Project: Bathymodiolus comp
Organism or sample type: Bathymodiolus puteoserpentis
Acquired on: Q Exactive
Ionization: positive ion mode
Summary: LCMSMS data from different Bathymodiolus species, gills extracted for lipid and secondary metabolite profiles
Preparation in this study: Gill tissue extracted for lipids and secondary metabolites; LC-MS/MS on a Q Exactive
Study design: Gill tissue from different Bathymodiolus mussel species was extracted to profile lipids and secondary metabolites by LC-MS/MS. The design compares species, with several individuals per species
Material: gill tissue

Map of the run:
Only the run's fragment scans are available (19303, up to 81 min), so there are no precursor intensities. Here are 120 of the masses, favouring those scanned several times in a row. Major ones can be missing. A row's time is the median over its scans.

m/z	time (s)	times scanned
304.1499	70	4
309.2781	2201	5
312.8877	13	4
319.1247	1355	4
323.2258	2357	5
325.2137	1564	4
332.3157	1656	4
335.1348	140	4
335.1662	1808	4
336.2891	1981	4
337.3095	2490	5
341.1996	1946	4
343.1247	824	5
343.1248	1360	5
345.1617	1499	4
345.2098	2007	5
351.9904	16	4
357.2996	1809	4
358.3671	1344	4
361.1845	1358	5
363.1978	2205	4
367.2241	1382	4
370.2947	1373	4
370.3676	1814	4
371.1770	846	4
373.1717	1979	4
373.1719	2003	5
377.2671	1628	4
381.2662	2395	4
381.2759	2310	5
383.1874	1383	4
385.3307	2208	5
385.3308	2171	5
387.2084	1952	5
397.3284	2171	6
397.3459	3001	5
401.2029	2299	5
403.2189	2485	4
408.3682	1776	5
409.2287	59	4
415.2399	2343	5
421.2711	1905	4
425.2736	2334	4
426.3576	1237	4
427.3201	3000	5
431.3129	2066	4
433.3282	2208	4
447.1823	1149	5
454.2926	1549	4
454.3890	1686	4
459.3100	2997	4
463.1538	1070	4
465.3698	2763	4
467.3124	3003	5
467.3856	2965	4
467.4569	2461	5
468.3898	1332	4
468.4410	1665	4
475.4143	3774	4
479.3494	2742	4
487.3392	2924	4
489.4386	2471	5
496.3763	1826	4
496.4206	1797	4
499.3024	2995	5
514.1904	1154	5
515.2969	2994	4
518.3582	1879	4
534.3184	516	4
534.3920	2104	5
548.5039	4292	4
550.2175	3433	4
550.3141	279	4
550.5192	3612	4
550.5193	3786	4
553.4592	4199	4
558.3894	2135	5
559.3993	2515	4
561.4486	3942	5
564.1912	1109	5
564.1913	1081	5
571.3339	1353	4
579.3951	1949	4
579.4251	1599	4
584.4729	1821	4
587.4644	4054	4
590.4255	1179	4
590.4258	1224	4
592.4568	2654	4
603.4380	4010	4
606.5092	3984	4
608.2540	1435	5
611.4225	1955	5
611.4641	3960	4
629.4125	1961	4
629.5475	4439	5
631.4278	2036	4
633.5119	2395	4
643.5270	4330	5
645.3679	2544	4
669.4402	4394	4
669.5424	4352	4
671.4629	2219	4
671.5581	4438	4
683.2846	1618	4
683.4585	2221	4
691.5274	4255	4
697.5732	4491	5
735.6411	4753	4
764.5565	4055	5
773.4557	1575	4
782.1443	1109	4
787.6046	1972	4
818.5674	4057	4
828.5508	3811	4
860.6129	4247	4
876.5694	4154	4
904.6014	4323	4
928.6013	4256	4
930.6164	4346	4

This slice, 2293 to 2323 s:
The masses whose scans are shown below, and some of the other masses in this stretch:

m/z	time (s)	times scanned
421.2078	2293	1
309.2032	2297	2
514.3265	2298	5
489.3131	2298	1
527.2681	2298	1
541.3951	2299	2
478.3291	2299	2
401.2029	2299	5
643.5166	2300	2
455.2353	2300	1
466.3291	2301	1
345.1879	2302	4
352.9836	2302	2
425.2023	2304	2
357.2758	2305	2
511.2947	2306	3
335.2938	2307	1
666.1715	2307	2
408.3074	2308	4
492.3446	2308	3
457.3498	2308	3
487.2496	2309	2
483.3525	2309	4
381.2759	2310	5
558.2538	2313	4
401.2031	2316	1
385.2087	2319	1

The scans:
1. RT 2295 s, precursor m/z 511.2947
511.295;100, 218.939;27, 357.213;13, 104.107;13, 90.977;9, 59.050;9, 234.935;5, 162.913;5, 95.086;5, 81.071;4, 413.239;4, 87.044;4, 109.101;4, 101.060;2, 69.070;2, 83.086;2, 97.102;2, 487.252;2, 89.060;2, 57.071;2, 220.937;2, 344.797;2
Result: Tentative composition C29H45NaO4P+. Another ion of the same compound would help confirm this.

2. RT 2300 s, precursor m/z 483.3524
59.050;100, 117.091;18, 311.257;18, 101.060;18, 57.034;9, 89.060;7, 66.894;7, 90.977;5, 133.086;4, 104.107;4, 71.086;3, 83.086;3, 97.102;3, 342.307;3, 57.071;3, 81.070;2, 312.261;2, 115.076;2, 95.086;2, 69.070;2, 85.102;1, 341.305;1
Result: Likely PPG (8), CC(O)COC(C)COC(C)COC(C)COC(C)COC(C)COC(C)COC(C)CO or a close isomer (C24H50O9, [M+H]+). Likely class: Organooxygen compounds.
Ranked candidates for C24H50O9 [M+H]+:
  0.23 PPG (8), CC(O)COC(C)COC(C)COC(C)COC(C)COC(C)COC(C)COC(C)CO
  0.13 CC(O)COC(C)COC(C)COC(C)COCC(C)OCC(C)OCC(C)OCC(C)O
  0.64 not listed
Peaks:
  57.034 C3H5O+
  59.050 C3H7O+
  89.060 C4H9O2+
  101.060 C5H9O2+
  117.091 C6H13O2+
  133.086 C6H13O3+

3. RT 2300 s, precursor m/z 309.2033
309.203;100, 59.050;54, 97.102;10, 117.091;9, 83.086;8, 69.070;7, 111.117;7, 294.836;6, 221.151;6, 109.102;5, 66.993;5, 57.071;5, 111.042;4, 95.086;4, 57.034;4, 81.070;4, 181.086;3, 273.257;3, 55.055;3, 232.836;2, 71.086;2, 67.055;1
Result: [M+Na]+ of C16H30O4; a weak lead is 2,2,4-Trimethyl-1,3-pentadienol diisobutyrate, CC(C)C(=O)OCC(C)(C)C(OC(=O)C(C)C)C(C)C or something close to it.
Ranked candidates for C16H30O4 [M+Na]+:
  0.29 2,2,4-Trimethyl-1,3-pentadienol diisobutyrate, CC(C)C(=O)OCC(C)(C)C(OC(=O)C(C)C)C(C)C
  0.71 not listed
Peaks:
  55.055 C4H7+
  57.034 C3H5O+
  57.071 C4H9+
  59.050 C3H7O+
  69.070 C5H9+
  81.070 C6H9+
  83.086 C6H11+
  95.086 C7H11+
  97.102 C7H13+
  109.102 C8H13+
  111.042 C4H8NaO2+
  111.117 C8H15+
  117.091 C6H13O2+
  221.151 C12H22NaO2+ (loss of C4H8O2)
  309.203 C16H30NaO4+ (precursor)

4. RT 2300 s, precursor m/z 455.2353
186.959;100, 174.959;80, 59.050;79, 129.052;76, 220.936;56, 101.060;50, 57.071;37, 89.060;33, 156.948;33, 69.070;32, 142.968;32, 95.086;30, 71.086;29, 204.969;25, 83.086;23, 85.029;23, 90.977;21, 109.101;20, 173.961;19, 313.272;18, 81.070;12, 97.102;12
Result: Fragments with one fitting formula: 109.101 C8H13+, 101.060 C5H9O2+, 97.102 C7H13+, 95.086 C7H11+, 89.060 C4H9O2+, 85.029 C4H5O2+, 83.086 C6H11+, 81.070 C6H9+, 71.086 C5H11+, 69.070 C5H9+. No confident formula. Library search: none.

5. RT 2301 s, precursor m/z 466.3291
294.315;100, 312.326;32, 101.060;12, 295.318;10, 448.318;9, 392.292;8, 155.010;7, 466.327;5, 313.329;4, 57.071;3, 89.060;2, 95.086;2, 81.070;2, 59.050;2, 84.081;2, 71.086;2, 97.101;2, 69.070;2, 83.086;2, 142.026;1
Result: C23H49NO6P+; most likely C23H48NO6P as [M+H]+. No structure assigned. Likely class: Glycerophospholipids.
Peaks:
  101.060 C5H9O2+
  155.010 C3H8O5P+
  294.315 C20H40N+
  466.327 C23H49NO6P+ (precursor)

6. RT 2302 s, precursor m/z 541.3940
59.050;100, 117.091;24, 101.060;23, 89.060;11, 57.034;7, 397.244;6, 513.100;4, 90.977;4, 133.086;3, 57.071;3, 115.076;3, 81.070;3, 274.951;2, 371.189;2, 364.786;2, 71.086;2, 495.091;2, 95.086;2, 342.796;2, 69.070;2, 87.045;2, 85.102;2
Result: Likely PPG (9), CC(O)COC(C)COC(C)COC(C)COC(C)COC(C)COC(C)COC(C)COC(C)CO or a close isomer (C27H56O10, [M+H]+).
Ranked candidates for C27H56O10 [M+H]+:
  0.36 PPG (9), CC(O)COC(C)COC(C)COC(C)COC(C)COC(C)COC(C)COC(C)COC(C)CO
  0.64 not listed
Peaks:
  57.034 C3H5O+
  59.050 C3H7O+
  89.060 C4H9O2+
  101.060 C5H9O2+
  117.091 C6H13O2+
  397.244 C18H37O9+

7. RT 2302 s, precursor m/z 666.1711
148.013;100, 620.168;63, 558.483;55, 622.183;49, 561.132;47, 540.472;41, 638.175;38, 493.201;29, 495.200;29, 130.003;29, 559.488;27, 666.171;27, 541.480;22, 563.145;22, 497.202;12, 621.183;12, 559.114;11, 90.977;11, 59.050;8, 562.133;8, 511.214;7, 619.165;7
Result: Precursor loses CO2 to 622.183, CH2O2 to 620.168. Fragments with one fitting formula: 59.050 C3H7O+. No confident formula. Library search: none.

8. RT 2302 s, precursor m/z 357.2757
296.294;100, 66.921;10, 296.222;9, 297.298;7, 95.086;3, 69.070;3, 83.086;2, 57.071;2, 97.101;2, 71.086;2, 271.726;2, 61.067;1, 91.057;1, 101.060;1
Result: The ion is C22H38NaO2+. Another ion of the same compound would help confirm this.

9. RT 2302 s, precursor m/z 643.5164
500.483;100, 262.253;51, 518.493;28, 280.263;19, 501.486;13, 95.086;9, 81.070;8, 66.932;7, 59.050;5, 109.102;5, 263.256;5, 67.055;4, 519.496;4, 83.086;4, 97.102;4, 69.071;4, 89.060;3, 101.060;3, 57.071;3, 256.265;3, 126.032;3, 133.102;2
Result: [M+H]+ of C36H71N2O5P; a weak lead is CCCCCCCCCC=CCCC=CC(O)C(COP(=O)(O)CCN)NC(=O)CCCCCCCCCCCCCCC or something close to it.
Ranked candidates for C36H71N2O5P [M+H]+:
  0.38 CCCCCCCCCC=CCCC=CC(O)C(COP(=O)(O)CCN)NC(=O)CCCCCCCCCCCCCCC
  0.62 not listed
Peaks:
  59.050 C3H7O+
  67.055 C5H7+
  81.070 C6H9+
  83.086 C6H11+
  95.086 C7H11+
  109.102 C8H13+
  280.263 C18H34NO+
  500.483 C34H62NO+
  518.493 C34H64NO2+

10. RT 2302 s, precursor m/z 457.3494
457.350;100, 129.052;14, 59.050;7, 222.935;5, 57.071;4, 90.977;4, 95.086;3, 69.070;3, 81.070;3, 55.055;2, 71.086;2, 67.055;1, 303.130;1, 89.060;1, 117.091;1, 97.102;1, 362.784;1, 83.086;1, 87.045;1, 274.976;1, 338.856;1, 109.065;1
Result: Fragments with one fitting formula: 117.091 C6H13O2+, 109.065 C7H9O+, 97.102 C7H13+, 95.086 C7H11+, 89.060 C4H9O2+, 87.045 C4H7O2+, 83.086 C6H11+, 81.070 C6H9+, 71.086 C5H11+, 69.070 C5H9+, 67.055 C5H7+, 55.055 C4H7+. No confident formula. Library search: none.

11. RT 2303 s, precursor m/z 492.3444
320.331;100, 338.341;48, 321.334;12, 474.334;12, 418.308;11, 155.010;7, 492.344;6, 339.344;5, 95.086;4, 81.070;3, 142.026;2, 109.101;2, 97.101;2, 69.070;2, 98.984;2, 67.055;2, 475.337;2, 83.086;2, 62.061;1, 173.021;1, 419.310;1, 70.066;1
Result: The ion is C25H51NO6P+.

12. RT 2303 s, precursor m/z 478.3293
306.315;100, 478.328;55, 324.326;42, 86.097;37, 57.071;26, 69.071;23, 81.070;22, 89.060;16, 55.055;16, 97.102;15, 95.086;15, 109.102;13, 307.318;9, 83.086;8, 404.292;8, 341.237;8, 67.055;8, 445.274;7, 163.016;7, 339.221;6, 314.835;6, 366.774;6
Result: Tentative composition C24H49NO6P+.
Peaks:
  55.055 C4H7+
  57.071 C4H9+
  67.055 C5H7+
  69.071 C5H9+
  81.070 C6H9+
  83.086 C6H11+
  86.097 C5H12N+
  95.086 C7H11+
  97.102 C7H13+
  109.102 C8H13+
  163.016 C5H8O4P+
  478.328 C24H49NO6P+ (precursor)

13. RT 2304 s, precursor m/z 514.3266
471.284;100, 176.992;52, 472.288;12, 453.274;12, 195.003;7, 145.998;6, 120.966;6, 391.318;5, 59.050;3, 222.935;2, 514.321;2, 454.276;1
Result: Probably LPE O-20:2, C25H50NO6P, as [M+Na]+.
Peaks:
  145.998 C2H6NNaO3P+
  176.992 C3H7NaO5P+
  195.003 C3H9NaO6P+
  453.274 C23H43NaO5P+ (loss of C2H7NO)
  471.284 C23H45NaO6P+ (loss of C2H5N)

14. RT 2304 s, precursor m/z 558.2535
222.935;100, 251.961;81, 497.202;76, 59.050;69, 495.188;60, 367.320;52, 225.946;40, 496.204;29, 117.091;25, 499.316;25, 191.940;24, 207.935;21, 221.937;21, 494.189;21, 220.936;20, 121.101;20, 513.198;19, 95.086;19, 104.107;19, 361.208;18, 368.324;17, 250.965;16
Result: Precursor loses C2H7N to 513.198. Fragments with one fitting formula: 121.101 C9H13+, 117.091 C6H13O2+, 104.107 C5H14NO+, 95.086 C7H11+, 59.050 C3H7O+. No confident formula. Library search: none.

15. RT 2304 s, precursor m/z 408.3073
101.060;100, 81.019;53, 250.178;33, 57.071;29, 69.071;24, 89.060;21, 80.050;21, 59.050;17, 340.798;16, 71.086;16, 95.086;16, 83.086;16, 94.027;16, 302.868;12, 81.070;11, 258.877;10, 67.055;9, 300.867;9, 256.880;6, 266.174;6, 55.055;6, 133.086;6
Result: Fragments with one fitting formula: 133.086 C6H13O3+, 101.060 C5H9O2+, 95.086 C7H11+, 89.060 C4H9O2+, 83.086 C6H11+, 81.070 C6H9+, 80.050 C5H6N+, 71.086 C5H11+, 69.071 C5H9+, 67.055 C5H7+, 59.050 C3H7O+, 57.071 C4H9+, 55.055 C4H7+. No confident formula. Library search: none.

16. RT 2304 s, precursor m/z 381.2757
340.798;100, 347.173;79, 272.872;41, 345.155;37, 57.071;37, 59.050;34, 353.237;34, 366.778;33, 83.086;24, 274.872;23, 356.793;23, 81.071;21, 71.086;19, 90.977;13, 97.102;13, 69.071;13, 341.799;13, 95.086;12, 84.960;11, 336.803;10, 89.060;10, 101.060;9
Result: Fragments with one fitting formula: 101.060 C5H9O2+, 97.102 C7H13+, 95.086 C7H11+, 89.060 C4H9O2+, 83.086 C6H11+, 81.071 C6H9+, 71.086 C5H11+, 69.071 C5H9+, 59.050 C3H7O+. No confident formula. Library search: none.

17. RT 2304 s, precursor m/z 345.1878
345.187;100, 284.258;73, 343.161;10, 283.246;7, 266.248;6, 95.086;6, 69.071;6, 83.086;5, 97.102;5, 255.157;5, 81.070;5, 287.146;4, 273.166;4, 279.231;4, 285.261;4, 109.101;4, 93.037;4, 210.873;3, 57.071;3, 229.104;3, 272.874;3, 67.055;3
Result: Fragments with one fitting formula: 109.101 C8H13+, 97.102 C7H13+, 95.086 C7H11+, 83.086 C6H11+, 81.070 C6H9+, 69.071 C5H9+. No confident formula. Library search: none.

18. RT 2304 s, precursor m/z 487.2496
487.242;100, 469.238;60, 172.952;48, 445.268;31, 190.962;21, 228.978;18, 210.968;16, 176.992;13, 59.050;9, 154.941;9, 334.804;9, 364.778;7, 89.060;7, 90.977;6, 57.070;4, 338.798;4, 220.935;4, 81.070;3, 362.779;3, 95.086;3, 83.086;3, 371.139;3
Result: Fragments with one fitting formula: 89.060 C4H9O2+, 81.070 C6H9+, 59.050 C3H7O+, 57.070 C4H9+. No confident formula. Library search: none.

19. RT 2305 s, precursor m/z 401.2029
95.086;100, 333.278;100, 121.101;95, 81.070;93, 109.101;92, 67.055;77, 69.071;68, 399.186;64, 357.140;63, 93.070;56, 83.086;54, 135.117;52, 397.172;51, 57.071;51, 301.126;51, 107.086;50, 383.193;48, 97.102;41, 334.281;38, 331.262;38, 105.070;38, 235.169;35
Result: Precursor loses H2O to 383.193. Fragments with one fitting formula: 135.117 C10H15+, 121.101 C9H13+, 109.101 C8H13+, 107.086 C8H11+, 105.070 C8H9+, 97.102 C7H13+, 95.086 C7H11+, 93.070 C7H9+, 83.086 C6H11+, 81.070 C6H9+, 69.071 C5H9+, 67.055 C5H7+, 57.071 C4H9+. No confident formula. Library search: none.

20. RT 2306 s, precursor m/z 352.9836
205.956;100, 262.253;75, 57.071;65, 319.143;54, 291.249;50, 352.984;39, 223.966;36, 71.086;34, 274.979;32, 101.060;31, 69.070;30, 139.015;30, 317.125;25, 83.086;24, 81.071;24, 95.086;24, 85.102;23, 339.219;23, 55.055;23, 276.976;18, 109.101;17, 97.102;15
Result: Fragments with one fitting formula: 109.101 C8H13+, 101.060 C5H9O2+, 97.102 C7H13+, 95.086 C7H11+, 85.102 C6H13+, 83.086 C6H11+, 81.071 C6H9+, 71.086 C5H11+, 69.070 C5H9+, 55.055 C4H7+. No confident formula. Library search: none.

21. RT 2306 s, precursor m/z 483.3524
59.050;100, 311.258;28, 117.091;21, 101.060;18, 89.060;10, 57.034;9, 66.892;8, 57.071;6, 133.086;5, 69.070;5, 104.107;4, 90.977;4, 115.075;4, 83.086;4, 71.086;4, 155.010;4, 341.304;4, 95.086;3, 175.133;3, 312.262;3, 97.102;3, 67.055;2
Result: Likely PPG (8), CC(O)COC(C)COC(C)COC(C)COC(C)COC(C)COC(C)COC(C)CO or a close isomer (C24H50O9, [M+H]+).
Ranked candidates for C24H50O9 [M+H]+:
  0.23 PPG (8), CC(O)COC(C)COC(C)COC(C)COC(C)COC(C)COC(C)COC(C)CO
  0.13 CC(O)COC(C)COC(C)COC(C)COCC(C)OCC(C)OCC(C)OCC(C)O
  0.64 not listed
Peaks:
  57.034 C3H5O+
  57.071 C4H9+
  59.050 C3H7O+
  69.070 C5H9+
  89.060 C4H9O2+
  101.060 C5H9O2+
  115.075 C6H11O2+
  117.091 C6H13O2+
  133.086 C6H13O3+

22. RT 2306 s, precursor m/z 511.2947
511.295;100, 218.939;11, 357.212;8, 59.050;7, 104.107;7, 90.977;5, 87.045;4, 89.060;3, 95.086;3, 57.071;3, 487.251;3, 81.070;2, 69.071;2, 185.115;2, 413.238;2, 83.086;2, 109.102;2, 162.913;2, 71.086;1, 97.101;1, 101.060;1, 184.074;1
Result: Tentative composition C29H45NaO4P+. Another ion of the same compound would help confirm this.

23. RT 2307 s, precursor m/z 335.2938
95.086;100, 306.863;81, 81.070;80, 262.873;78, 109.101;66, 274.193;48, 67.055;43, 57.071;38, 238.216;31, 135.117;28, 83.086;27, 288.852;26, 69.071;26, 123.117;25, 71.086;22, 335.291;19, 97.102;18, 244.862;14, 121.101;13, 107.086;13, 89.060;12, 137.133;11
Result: Tentative composition C22H39O2+. A better scan would help confirm this.
Peaks:
  57.071 C4H9+
  67.055 C5H7+
  69.071 C5H9+
  71.086 C5H11+
  81.070 C6H9+
  83.086 C6H11+
  95.086 C7H11+
  97.102 C7H13+
  107.086 C8H11+
  109.101 C8H13+
  121.101 C9H13+
  123.117 C9H15+
  135.117 C10H15+
  137.133 C10H17+

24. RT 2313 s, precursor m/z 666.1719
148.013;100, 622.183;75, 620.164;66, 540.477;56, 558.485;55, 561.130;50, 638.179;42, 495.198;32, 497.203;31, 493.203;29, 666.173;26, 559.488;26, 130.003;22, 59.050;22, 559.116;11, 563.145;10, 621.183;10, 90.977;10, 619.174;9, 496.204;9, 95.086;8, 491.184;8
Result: Precursor loses CO to 638.179, CO2 to 622.183. Fragments with one fitting formula: 95.086 C7H11+. No confident formula. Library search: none.

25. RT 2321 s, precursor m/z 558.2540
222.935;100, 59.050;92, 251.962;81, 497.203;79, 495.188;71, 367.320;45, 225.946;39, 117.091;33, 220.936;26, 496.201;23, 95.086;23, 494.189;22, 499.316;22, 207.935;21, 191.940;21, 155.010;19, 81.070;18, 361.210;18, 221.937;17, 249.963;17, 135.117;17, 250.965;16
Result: Fragments with one fitting formula: 135.117 C10H15+, 117.091 C6H13O2+, 95.086 C7H11+, 81.070 C6H9+. No confident formula. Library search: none.

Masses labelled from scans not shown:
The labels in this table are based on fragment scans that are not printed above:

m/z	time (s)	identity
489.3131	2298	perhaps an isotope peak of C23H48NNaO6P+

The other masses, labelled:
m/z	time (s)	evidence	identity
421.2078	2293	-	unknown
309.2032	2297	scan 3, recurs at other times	tentatively 2,2,4-Trimethyl-1,3-pentadienol diisobutyrate or an isomer, C16H30O4 [M+Na]+, usually a lab contaminant (perhaps background, or a peak's tail)
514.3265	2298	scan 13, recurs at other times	likely LPE O-20:2, C25H50NO6P [M+Na]+ (perhaps background, or a peak's tail)
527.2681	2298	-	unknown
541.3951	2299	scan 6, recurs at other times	likely PPG (9) or an isomer, C27H56O10 [M+H]+, usually a lab contaminant (perhaps background, or a peak's tail)
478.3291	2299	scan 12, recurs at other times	tentatively C24H49NO6P+ (perhaps background, or a peak's tail)
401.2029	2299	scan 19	unknown
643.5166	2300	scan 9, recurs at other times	tentatively CCCCCCCCCC=CCCC=CC(O)C(COP(=O)(O)CCN)NC(=O)CCCCCCCCCCCCCCC or an isomer, C36H71N2O5P [M+H]+ (perhaps background, or a peak's tail)
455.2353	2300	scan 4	unknown
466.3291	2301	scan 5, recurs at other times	probably C23H48NO6P [M+H]+ (perhaps background, or a peak's tail)
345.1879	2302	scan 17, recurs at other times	unknown (perhaps background, or a peak's tail)
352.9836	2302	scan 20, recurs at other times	unknown (perhaps background, or a peak's tail)
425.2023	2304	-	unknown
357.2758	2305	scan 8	probably C22H38NaO2+
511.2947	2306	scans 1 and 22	tentatively C29H45NaO4P+
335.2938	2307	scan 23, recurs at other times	tentatively C22H39O2+ (perhaps background, or a peak's tail)
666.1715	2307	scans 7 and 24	unknown
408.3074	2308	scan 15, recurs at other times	unknown (perhaps background, or a peak's tail)
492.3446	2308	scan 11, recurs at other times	probably C25H51NO6P+ (perhaps background, or a peak's tail)
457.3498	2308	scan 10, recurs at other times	unknown (perhaps background, or a peak's tail)
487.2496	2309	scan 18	unknown
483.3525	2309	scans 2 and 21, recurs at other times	likely PPG (8) or an isomer, C24H50O9 [M+H]+, usually a lab contaminant (perhaps background, or a peak's tail)
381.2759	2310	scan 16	unknown
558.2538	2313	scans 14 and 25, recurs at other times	unknown (perhaps background, or a peak's tail)
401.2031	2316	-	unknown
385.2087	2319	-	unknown